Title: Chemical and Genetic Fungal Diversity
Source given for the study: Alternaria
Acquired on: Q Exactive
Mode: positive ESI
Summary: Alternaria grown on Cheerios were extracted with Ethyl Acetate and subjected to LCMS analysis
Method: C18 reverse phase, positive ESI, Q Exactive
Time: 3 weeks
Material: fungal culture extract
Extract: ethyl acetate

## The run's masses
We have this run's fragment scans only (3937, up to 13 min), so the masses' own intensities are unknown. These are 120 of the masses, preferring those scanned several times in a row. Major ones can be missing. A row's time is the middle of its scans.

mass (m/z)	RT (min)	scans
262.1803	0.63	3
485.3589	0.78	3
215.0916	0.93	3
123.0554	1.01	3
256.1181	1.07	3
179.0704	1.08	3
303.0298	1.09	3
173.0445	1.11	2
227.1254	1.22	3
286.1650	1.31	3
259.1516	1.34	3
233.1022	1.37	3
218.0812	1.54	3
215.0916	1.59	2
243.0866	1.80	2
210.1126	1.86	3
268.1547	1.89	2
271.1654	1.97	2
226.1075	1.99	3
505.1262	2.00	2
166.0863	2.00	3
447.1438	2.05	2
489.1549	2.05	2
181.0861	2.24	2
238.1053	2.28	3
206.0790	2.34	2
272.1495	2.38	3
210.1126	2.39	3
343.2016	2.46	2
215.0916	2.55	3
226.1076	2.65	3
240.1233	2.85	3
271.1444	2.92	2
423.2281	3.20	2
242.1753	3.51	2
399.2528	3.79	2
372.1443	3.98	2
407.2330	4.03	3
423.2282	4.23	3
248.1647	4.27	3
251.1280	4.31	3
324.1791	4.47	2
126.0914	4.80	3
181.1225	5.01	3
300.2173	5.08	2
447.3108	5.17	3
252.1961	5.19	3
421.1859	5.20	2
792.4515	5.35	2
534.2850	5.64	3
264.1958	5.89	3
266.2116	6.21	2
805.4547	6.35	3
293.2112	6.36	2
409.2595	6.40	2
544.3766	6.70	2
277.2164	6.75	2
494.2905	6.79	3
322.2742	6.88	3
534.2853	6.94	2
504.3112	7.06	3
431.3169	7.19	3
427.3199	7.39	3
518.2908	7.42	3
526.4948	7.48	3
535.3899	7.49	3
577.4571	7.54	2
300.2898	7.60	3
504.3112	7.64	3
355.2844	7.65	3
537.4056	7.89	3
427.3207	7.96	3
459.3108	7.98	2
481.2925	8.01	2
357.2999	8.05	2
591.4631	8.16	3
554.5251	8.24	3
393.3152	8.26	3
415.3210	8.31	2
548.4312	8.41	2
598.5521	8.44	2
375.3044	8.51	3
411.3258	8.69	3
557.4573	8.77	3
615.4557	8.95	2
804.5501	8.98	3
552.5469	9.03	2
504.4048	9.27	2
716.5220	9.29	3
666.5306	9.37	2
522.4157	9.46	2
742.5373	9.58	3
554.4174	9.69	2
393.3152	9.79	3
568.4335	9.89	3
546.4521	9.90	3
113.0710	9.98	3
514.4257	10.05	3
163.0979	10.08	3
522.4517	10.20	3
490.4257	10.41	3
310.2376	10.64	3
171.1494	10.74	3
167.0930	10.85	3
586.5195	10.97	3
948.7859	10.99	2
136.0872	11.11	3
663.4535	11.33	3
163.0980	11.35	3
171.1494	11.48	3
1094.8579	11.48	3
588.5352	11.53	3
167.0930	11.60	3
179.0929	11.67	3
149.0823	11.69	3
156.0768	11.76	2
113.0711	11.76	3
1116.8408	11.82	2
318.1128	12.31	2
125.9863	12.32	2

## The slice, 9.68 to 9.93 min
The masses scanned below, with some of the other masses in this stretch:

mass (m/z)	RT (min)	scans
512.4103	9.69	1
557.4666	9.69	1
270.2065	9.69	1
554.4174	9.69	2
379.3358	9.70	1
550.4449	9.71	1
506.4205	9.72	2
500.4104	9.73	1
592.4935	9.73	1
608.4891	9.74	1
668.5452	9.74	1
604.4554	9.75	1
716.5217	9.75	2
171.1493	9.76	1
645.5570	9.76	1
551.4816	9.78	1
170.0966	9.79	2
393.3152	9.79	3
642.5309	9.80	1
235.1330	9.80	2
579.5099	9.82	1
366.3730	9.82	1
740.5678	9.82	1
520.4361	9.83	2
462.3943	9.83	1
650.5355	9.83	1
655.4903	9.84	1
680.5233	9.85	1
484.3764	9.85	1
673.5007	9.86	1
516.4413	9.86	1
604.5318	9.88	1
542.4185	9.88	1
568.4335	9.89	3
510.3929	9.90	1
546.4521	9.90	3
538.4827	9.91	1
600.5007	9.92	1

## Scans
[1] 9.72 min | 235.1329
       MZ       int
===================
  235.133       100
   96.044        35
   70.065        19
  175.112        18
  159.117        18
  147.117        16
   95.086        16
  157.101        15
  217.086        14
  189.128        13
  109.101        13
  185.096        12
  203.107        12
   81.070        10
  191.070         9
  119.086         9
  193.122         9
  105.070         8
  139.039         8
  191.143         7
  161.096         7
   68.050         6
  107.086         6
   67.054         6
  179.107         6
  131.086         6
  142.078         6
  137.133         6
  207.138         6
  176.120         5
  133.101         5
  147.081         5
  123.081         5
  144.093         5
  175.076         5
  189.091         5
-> Precursor loses CH4O to 203.107, C2H2O to 193.122, CH2O2 to 189.128, C2H4O2 to 175.112. Low-mass fragments fit 159.117 C12H15+, 157.101 C12H13+, 147.117 C11H15+, 139.039 C7H7O3+, 137.133 C10H17+, 133.101 C10H13+, 131.086 C10H11+, 123.081 C8H11O+, 119.086 C9H11+, 109.101 C8H13+, 107.086 C8H11+, 105.070 C8H9+, 95.086 C7H11+, 81.070 C6H9+, 70.065 C4H8N+, 68.050 C4H6N+, 67.054 C5H7+. Formula: undetermined. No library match.

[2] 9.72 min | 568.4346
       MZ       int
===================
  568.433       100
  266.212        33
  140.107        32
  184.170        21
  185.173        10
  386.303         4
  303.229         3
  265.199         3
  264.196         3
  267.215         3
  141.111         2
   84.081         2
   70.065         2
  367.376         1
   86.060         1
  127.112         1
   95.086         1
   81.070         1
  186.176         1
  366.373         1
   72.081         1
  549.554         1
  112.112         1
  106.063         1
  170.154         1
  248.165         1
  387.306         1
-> C34H59NNaO4+; most likely C34H59NO4 as [M+Na]+. No structure assigned. Another ion of the same compound would help confirm this. (p = 0.78).
Peak assignments: m/z 70.065 C4H8N+; m/z 84.081 C5H10N+; m/z 140.107 C8H14NO+; m/z 184.170 C11H22NO+; m/z 264.196 C16H26NO2+; m/z 266.212 C16H28NO2+; m/z 303.229 C18H32NaO2+; m/z 386.303 C23H41NNaO2+ loss of C11H18O2; m/z 568.433 C34H59NNaO4+ (precursor)

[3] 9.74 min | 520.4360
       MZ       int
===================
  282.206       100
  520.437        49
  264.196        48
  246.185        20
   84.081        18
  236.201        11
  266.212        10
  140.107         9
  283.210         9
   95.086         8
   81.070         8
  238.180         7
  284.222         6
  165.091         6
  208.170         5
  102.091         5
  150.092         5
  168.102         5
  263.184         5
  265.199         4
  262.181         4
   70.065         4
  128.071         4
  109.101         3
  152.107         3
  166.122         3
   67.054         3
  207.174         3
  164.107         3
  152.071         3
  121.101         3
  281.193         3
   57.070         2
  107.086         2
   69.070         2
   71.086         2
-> Formula candidates: C32H58NO4+, score 0.84. If C32H58NO4+: assigned product ions: 284.222 C16H30NO3+, 282.206 C16H28NO3+, 266.212 C16H28NO2+, 264.196 C16H26NO2+, 262.181 C16H24NO2+, 246.185 C16H24NO+, 238.180 C14H24NO2+, 236.201 C15H26NO+, 208.170 C13H22NO+, 168.102 C9H14NO2+, 165.091 C10H13O2+, 150.092 C9H12NO+, 95.086 C7H11+, 81.070 C6H9+. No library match.

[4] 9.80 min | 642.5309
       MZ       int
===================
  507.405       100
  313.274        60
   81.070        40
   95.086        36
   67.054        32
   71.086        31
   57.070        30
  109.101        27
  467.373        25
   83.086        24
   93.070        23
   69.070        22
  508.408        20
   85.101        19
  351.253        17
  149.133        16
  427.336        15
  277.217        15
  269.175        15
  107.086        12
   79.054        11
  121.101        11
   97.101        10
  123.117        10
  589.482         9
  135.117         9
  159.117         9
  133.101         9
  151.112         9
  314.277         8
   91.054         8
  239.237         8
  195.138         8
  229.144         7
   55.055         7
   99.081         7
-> Tentative composition C37H72NO7+. This scan alone may not settle the call. (p = 0.69).
Peak assignments: m/z 55.055 C4H7+; m/z 57.070 C4H9+; m/z 67.054 C5H7+; m/z 69.070 C5H9+; m/z 71.086 C5H11+; m/z 79.054 C6H7+; m/z 81.070 C6H9+; m/z 83.086 C6H11+; m/z 85.101 C6H13+; m/z 91.054 C7H7+; m/z 93.070 C7H9+; m/z 95.086 C7H11+; m/z 97.101 C7H13+; m/z 99.081 C6H11O+; m/z 107.086 C8H11+; m/z 109.101 C8H13+; m/z 121.101 C9H13+; m/z 123.117 C9H15+; m/z 133.101 C10H13+; m/z 135.117 C10H15+; m/z 149.133 C11H17+; m/z 151.112 C10H15O+; m/z 159.117 C12H15+; m/z 195.138 C12H19O2+; m/z 229.144 C12H21O4+; m/z 239.237 C16H31O+; m/z 269.175 C15H25O4+; m/z 277.217 C18H29O2+; m/z 313.274 C19H37O3+; m/z 351.253 C21H35O4+; m/z 467.373 C28H51O5+ loss of C9H21NO2; m/z 589.482 C37H65O5+ loss of 2 H2O + NH3

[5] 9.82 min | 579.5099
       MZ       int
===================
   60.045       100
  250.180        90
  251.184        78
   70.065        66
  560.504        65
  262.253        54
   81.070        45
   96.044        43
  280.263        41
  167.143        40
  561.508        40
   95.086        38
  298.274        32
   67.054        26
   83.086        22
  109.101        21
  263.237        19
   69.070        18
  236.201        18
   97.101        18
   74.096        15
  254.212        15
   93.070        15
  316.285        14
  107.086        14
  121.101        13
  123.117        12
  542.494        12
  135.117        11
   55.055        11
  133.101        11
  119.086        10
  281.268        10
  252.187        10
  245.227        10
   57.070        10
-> Tentative composition C35H67N2O4+. Another ion of the same compound would help confirm this. (p = 0.80).
Peak assignments: m/z 55.055 C4H7+; m/z 57.070 C4H9+; m/z 60.045 C2H6NO+; m/z 67.054 C5H7+; m/z 69.070 C5H9+; m/z 70.065 C4H8N+; m/z 74.096 C4H12N+; m/z 81.070 C6H9+; m/z 83.086 C6H11+; m/z 93.070 C7H9+; m/z 95.086 C7H11+; m/z 96.044 C5H6NO+; m/z 97.101 C7H13+; m/z 107.086 C8H11+; m/z 109.101 C8H13+; m/z 119.086 C9H11+; m/z 121.101 C9H13+; m/z 123.117 C9H15+; m/z 133.101 C10H13+; m/z 135.117 C10H15+; m/z 167.143 C11H19O+; m/z 236.201 C15H26NO+; m/z 245.227 C18H29+; m/z 250.180 C15H24NO2+; m/z 254.212 C15H28NO2+; m/z 262.253 C18H32N+; m/z 263.237 C18H31O+; m/z 280.263 C18H34NO+; m/z 298.274 C18H36NO2+; m/z 316.285 C18H38NO3+

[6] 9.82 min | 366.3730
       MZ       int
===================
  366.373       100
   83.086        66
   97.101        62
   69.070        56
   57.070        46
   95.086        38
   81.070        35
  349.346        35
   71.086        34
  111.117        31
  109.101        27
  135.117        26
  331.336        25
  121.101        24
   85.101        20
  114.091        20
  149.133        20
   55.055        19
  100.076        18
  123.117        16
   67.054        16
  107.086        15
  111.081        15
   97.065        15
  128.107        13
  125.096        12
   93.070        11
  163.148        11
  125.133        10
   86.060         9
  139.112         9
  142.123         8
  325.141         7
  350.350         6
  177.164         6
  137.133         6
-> C24H48NO+; most likely C24H47NO as [M+H]+. No structure assigned. (p = 0.95). Likely class: Fatty Acyls.
Peak assignments: m/z 55.055 C4H7+; m/z 57.070 C4H9+; m/z 67.054 C5H7+; m/z 69.070 C5H9+; m/z 71.086 C5H11+; m/z 81.070 C6H9+; m/z 83.086 C6H11+; m/z 85.101 C6H13+; m/z 86.060 C4H8NO+; m/z 93.070 C7H9+; m/z 95.086 C7H11+; m/z 97.065 C6H9O+; m/z 97.101 C7H13+; m/z 100.076 C5H10NO+; m/z 107.086 C8H11+; m/z 109.101 C8H13+; m/z 111.081 C7H11O+; m/z 111.117 C8H15+; m/z 114.091 C6H12NO+; m/z 121.101 C9H13+; m/z 123.117 C9H15+; m/z 125.096 C8H13O+; m/z 125.133 C9H17+; m/z 128.107 C7H14NO+; m/z 135.117 C10H15+; m/z 137.133 C10H17+; m/z 139.112 C9H15O+; m/z 142.123 C8H16NO+; m/z 149.133 C11H17+; m/z 163.148 C12H19+; m/z 177.164 C13H21+; m/z 331.336 C24H43+ loss of H2O + NH3; m/z 349.346 C24H45O+ loss of NH3; m/z 366.373 C24H48NO+ (precursor)

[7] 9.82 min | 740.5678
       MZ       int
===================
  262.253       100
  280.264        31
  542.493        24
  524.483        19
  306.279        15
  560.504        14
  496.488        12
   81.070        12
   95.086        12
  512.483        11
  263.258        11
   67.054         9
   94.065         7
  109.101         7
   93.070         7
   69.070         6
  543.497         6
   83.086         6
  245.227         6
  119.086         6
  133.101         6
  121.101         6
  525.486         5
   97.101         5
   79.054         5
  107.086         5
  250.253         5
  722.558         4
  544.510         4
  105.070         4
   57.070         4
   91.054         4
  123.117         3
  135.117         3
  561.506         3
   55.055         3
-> Likely the lipid HexCer 36:3;O3 (C42H77NO9, [M+H]+). (p = 0.83).
Peak assignments: m/z 67.054 C5H7+; m/z 69.070 C5H9+; m/z 79.054 C6H7+; m/z 81.070 C6H9+; m/z 83.086 C6H11+; m/z 93.070 C7H9+; m/z 94.065 C6H8N+; m/z 95.086 C7H11+; m/z 97.101 C7H13+; m/z 105.070 C8H9+; m/z 107.086 C8H11+; m/z 109.101 C8H13+; m/z 119.086 C9H11+; m/z 121.101 C9H13+; m/z 133.101 C10H13+; m/z 245.227 C18H29+; m/z 250.253 C17H32N+; m/z 262.253 C18H32N+; m/z 280.264 C18H34NO+; m/z 306.279 C20H36NO+; m/z 496.488 C35H62N+; m/z 512.483 C35H62NO+; m/z 542.493 C36H64NO2+ loss of C6H14O7; m/z 544.510 C36H66NO2+ loss of C6H12O7; m/z 560.504 C36H66NO3+ loss of C6H12O6; m/z 722.558 C42H76NO8+ loss of H2O

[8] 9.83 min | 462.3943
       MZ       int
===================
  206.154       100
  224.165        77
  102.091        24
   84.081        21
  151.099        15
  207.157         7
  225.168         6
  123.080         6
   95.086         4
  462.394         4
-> Tentative composition C29H52NO3+. (p = 0.82).
Peak assignments: m/z 84.081 C5H10N+; m/z 95.086 C7H11+; m/z 102.091 C5H12NO+; m/z 123.080 C8H11O+; m/z 151.099 C9H13NO+•; m/z 206.154 C13H20NO+; m/z 224.165 C13H22NO2+; m/z 462.394 C29H52NO3+ (precursor)

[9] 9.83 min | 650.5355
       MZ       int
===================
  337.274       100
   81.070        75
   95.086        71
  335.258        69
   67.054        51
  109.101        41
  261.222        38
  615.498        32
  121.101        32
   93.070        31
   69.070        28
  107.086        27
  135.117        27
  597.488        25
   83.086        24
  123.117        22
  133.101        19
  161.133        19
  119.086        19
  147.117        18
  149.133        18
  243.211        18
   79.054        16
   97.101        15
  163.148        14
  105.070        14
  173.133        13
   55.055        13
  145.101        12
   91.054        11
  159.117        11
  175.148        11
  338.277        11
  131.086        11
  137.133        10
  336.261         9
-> Tentative composition C39H72NO6+.
Peak assignments: m/z 55.055 C4H7+; m/z 67.054 C5H7+; m/z 69.070 C5H9+; m/z 79.054 C6H7+; m/z 81.070 C6H9+; m/z 83.086 C6H11+; m/z 91.054 C7H7+; m/z 93.070 C7H9+; m/z 95.086 C7H11+; m/z 97.101 C7H13+; m/z 105.070 C8H9+; m/z 107.086 C8H11+; m/z 109.101 C8H13+; m/z 119.086 C9H11+; m/z 121.101 C9H13+; m/z 123.117 C9H15+; m/z 131.086 C10H11+; m/z 133.101 C10H13+; m/z 135.117 C10H15+; m/z 137.133 C10H17+; m/z 145.101 C11H13+; m/z 147.117 C11H15+; m/z 149.133 C11H17+; m/z 159.117 C12H15+; m/z 161.133 C12H17+; m/z 163.148 C12H19+; m/z 173.133 C13H17+; m/z 175.148 C13H19+; m/z 243.211 C18H27+; m/z 261.222 C18H29O+; m/z 335.258 C21H35O3+; m/z 337.274 C21H37O3+; m/z 597.488 C39H65O4+ loss of 2 H2O + NH3; m/z 615.498 C39H67O5+ loss of H2O + NH3

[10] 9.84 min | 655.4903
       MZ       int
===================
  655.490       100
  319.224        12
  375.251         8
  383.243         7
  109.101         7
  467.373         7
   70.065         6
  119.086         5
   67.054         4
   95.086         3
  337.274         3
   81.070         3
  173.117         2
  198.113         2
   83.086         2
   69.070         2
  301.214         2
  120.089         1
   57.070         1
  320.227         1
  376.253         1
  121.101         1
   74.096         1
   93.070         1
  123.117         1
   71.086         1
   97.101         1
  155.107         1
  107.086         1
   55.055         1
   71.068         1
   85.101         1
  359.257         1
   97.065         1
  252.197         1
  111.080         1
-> Low-mass fragments fit 173.117 C9H17O3+, 155.107 C9H15O2+, 123.117 C9H15+, 121.101 C9H13+, 119.086 C9H11+, 109.101 C8H13+, 107.086 C8H11+, 97.101 C7H13+, 97.065 C6H9O+, 95.086 C7H11+, 93.070 C7H9+, 85.101 C6H13+, 83.086 C6H11+, 81.070 C6H9+, 74.096 C4H12N+, 71.086 C5H11+, 70.065 C4H8N+, 69.070 C5H9+, 67.054 C5H7+, 57.070 C4H9+, 55.055 C4H7+. Formula: undetermined. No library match.

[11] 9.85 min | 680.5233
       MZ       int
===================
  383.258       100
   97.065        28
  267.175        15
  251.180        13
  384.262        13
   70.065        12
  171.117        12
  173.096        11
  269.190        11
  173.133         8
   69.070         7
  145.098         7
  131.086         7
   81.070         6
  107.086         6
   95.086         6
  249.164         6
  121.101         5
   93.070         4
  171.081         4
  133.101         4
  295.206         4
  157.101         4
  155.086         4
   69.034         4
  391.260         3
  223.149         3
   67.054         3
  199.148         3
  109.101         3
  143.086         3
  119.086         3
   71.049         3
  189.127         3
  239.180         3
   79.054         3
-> Low-mass fragments fit 173.133 C13H17+, 171.117 C13H15+, 131.086 C10H11+, 121.101 C9H13+, 107.086 C8H11+, 97.065 C6H9O+, 95.086 C7H11+, 81.070 C6H9+, 70.065 C4H8N+, 69.070 C5H9+. Formula candidates: C43H70NO5+, score 0.18. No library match.

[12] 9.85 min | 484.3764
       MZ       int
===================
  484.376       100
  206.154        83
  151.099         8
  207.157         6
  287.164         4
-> Tentative composition C29H51NNaO3+. Another ion of the same compound would help confirm this. (p = 0.80).
Peak assignments: m/z 206.154 C13H20NO+; m/z 484.376 C29H51NNaO3+ (precursor)

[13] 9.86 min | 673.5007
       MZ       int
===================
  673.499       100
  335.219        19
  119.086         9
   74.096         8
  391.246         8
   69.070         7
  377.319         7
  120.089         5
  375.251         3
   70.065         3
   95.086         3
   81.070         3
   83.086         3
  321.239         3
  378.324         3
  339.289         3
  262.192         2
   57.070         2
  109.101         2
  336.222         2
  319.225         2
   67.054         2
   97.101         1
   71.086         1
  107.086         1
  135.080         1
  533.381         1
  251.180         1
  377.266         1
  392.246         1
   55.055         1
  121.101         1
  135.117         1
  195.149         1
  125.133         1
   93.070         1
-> Low-mass fragments fit 135.117 C10H15+, 135.080 C9H11O+, 121.101 C9H13+, 119.086 C9H11+, 109.101 C8H13+, 107.086 C8H11+, 97.101 C7H13+, 95.086 C7H11+, 83.086 C6H11+, 81.070 C6H9+, 74.096 C4H12N+, 71.086 C5H11+, 70.065 C4H8N+, 69.070 C5H9+, 67.054 C5H7+, 57.070 C4H9+, 55.055 C4H7+. Formula: undetermined. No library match.

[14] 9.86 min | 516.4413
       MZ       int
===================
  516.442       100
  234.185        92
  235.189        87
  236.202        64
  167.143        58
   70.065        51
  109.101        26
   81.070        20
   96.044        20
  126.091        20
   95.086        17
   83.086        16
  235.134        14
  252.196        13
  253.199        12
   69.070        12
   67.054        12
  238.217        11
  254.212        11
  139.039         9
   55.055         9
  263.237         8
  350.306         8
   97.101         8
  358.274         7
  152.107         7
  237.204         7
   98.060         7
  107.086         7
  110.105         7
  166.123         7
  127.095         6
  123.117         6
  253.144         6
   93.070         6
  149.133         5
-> Tentative composition C33H58NO3+. (p = 0.86).
Peak assignments: m/z 55.055 C4H7+; m/z 67.054 C5H7+; m/z 69.070 C5H9+; m/z 70.065 C4H8N+; m/z 81.070 C6H9+; m/z 83.086 C6H11+; m/z 93.070 C7H9+; m/z 95.086 C7H11+; m/z 96.044 C5H6NO+; m/z 97.101 C7H13+; m/z 98.060 C5H8NO+; m/z 107.086 C8H11+; m/z 109.101 C8H13+; m/z 123.117 C9H15+; m/z 126.091 C7H12NO+; m/z 139.039 C7H7O3+; m/z 149.133 C11H17+; m/z 152.107 C9H14NO+; m/z 166.123 C10H16NO+; m/z 167.143 C11H19O+; m/z 234.185 C15H24NO+; m/z 235.134 C14H19O3+; m/z 236.202 C15H26NO+; m/z 238.217 C15H28NO+; m/z 252.196 C15H26NO2+; m/z 254.212 C15H28NO2+; m/z 263.237 C18H31O+; m/z 350.306 C22H40NO2+ loss of C11H18O; m/z 358.274 C23H36NO2+ loss of C10H22O; m/z 516.442 C33H58NO3+ (precursor)

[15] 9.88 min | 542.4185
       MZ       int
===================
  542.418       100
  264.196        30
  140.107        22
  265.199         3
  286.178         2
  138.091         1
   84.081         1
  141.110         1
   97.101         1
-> Formula candidates: C27H61NO7P+, score 0.89. If C27H61NO7P+: assigned product ions: 286.178 C11H29NO5P+, 264.196 C16H26NO2+, 140.107 C8H14NO+. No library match.

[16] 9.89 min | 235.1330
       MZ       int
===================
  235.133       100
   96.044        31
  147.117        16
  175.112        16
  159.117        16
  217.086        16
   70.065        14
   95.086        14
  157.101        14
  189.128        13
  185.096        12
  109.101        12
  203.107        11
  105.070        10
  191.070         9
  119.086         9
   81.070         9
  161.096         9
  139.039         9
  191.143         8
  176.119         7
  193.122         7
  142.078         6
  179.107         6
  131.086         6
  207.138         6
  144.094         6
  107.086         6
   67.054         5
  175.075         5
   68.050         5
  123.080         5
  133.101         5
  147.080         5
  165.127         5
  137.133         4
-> Precursor loses CH4O to 203.107, CO2 to 191.143, CH2O2 to 189.128, C2H4O2 to 175.112. Low-mass fragments fit 165.127 C11H17O+, 159.117 C12H15+, 157.101 C12H13+, 147.117 C11H15+, 139.039 C7H7O3+, 137.133 C10H17+, 133.101 C10H13+, 131.086 C10H11+, 123.080 C8H11O+, 119.086 C9H11+, 109.101 C8H13+, 107.086 C8H11+, 105.070 C8H9+, 95.086 C7H11+, 81.070 C6H9+, 70.065 C4H8N+, 68.050 C4H6N+, 67.054 C5H7+. Formula: undetermined. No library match.

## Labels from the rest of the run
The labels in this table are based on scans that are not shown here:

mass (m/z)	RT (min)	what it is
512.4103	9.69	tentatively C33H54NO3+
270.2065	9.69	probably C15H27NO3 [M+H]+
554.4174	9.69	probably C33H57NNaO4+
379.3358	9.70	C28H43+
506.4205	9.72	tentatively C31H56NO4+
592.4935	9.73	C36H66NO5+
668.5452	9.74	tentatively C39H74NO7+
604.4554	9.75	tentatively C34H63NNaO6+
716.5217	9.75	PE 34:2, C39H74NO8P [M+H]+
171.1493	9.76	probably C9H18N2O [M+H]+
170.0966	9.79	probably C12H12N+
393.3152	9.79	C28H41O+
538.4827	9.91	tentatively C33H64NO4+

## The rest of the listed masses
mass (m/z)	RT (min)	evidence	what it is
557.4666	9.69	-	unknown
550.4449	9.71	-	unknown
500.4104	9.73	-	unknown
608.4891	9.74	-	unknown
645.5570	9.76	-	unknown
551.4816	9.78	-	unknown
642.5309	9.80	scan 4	tentatively C37H72NO7+
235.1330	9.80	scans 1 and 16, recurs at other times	unknown (perhaps background, or a peak's tail)
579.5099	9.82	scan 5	tentatively C35H67N2O4+
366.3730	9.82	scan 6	probably C24H47NO [M+H]+
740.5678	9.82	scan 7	likely HexCer 36:3;O3, C42H77NO9 [M+H]+
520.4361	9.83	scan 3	unknown
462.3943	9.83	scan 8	tentatively C29H52NO3+
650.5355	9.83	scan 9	tentatively C39H72NO6+
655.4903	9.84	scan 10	unknown
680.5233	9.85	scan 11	unknown
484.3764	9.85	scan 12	tentatively C29H51NNaO3+
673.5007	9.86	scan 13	unknown
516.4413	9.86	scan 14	tentatively C33H58NO3+
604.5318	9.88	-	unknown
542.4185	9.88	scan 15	unknown
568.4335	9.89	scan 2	probably C34H59NO4 [M+Na]+
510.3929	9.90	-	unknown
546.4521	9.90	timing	probably [M+H]+ of the molecule that gives 568.4335 (C34H59NO4)
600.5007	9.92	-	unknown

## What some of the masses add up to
- At 9.89 min, 2 masses probably come from one molecule, C34H59NO4: 568.4335 [M+Na]+ and 546.4521 [M+H]+.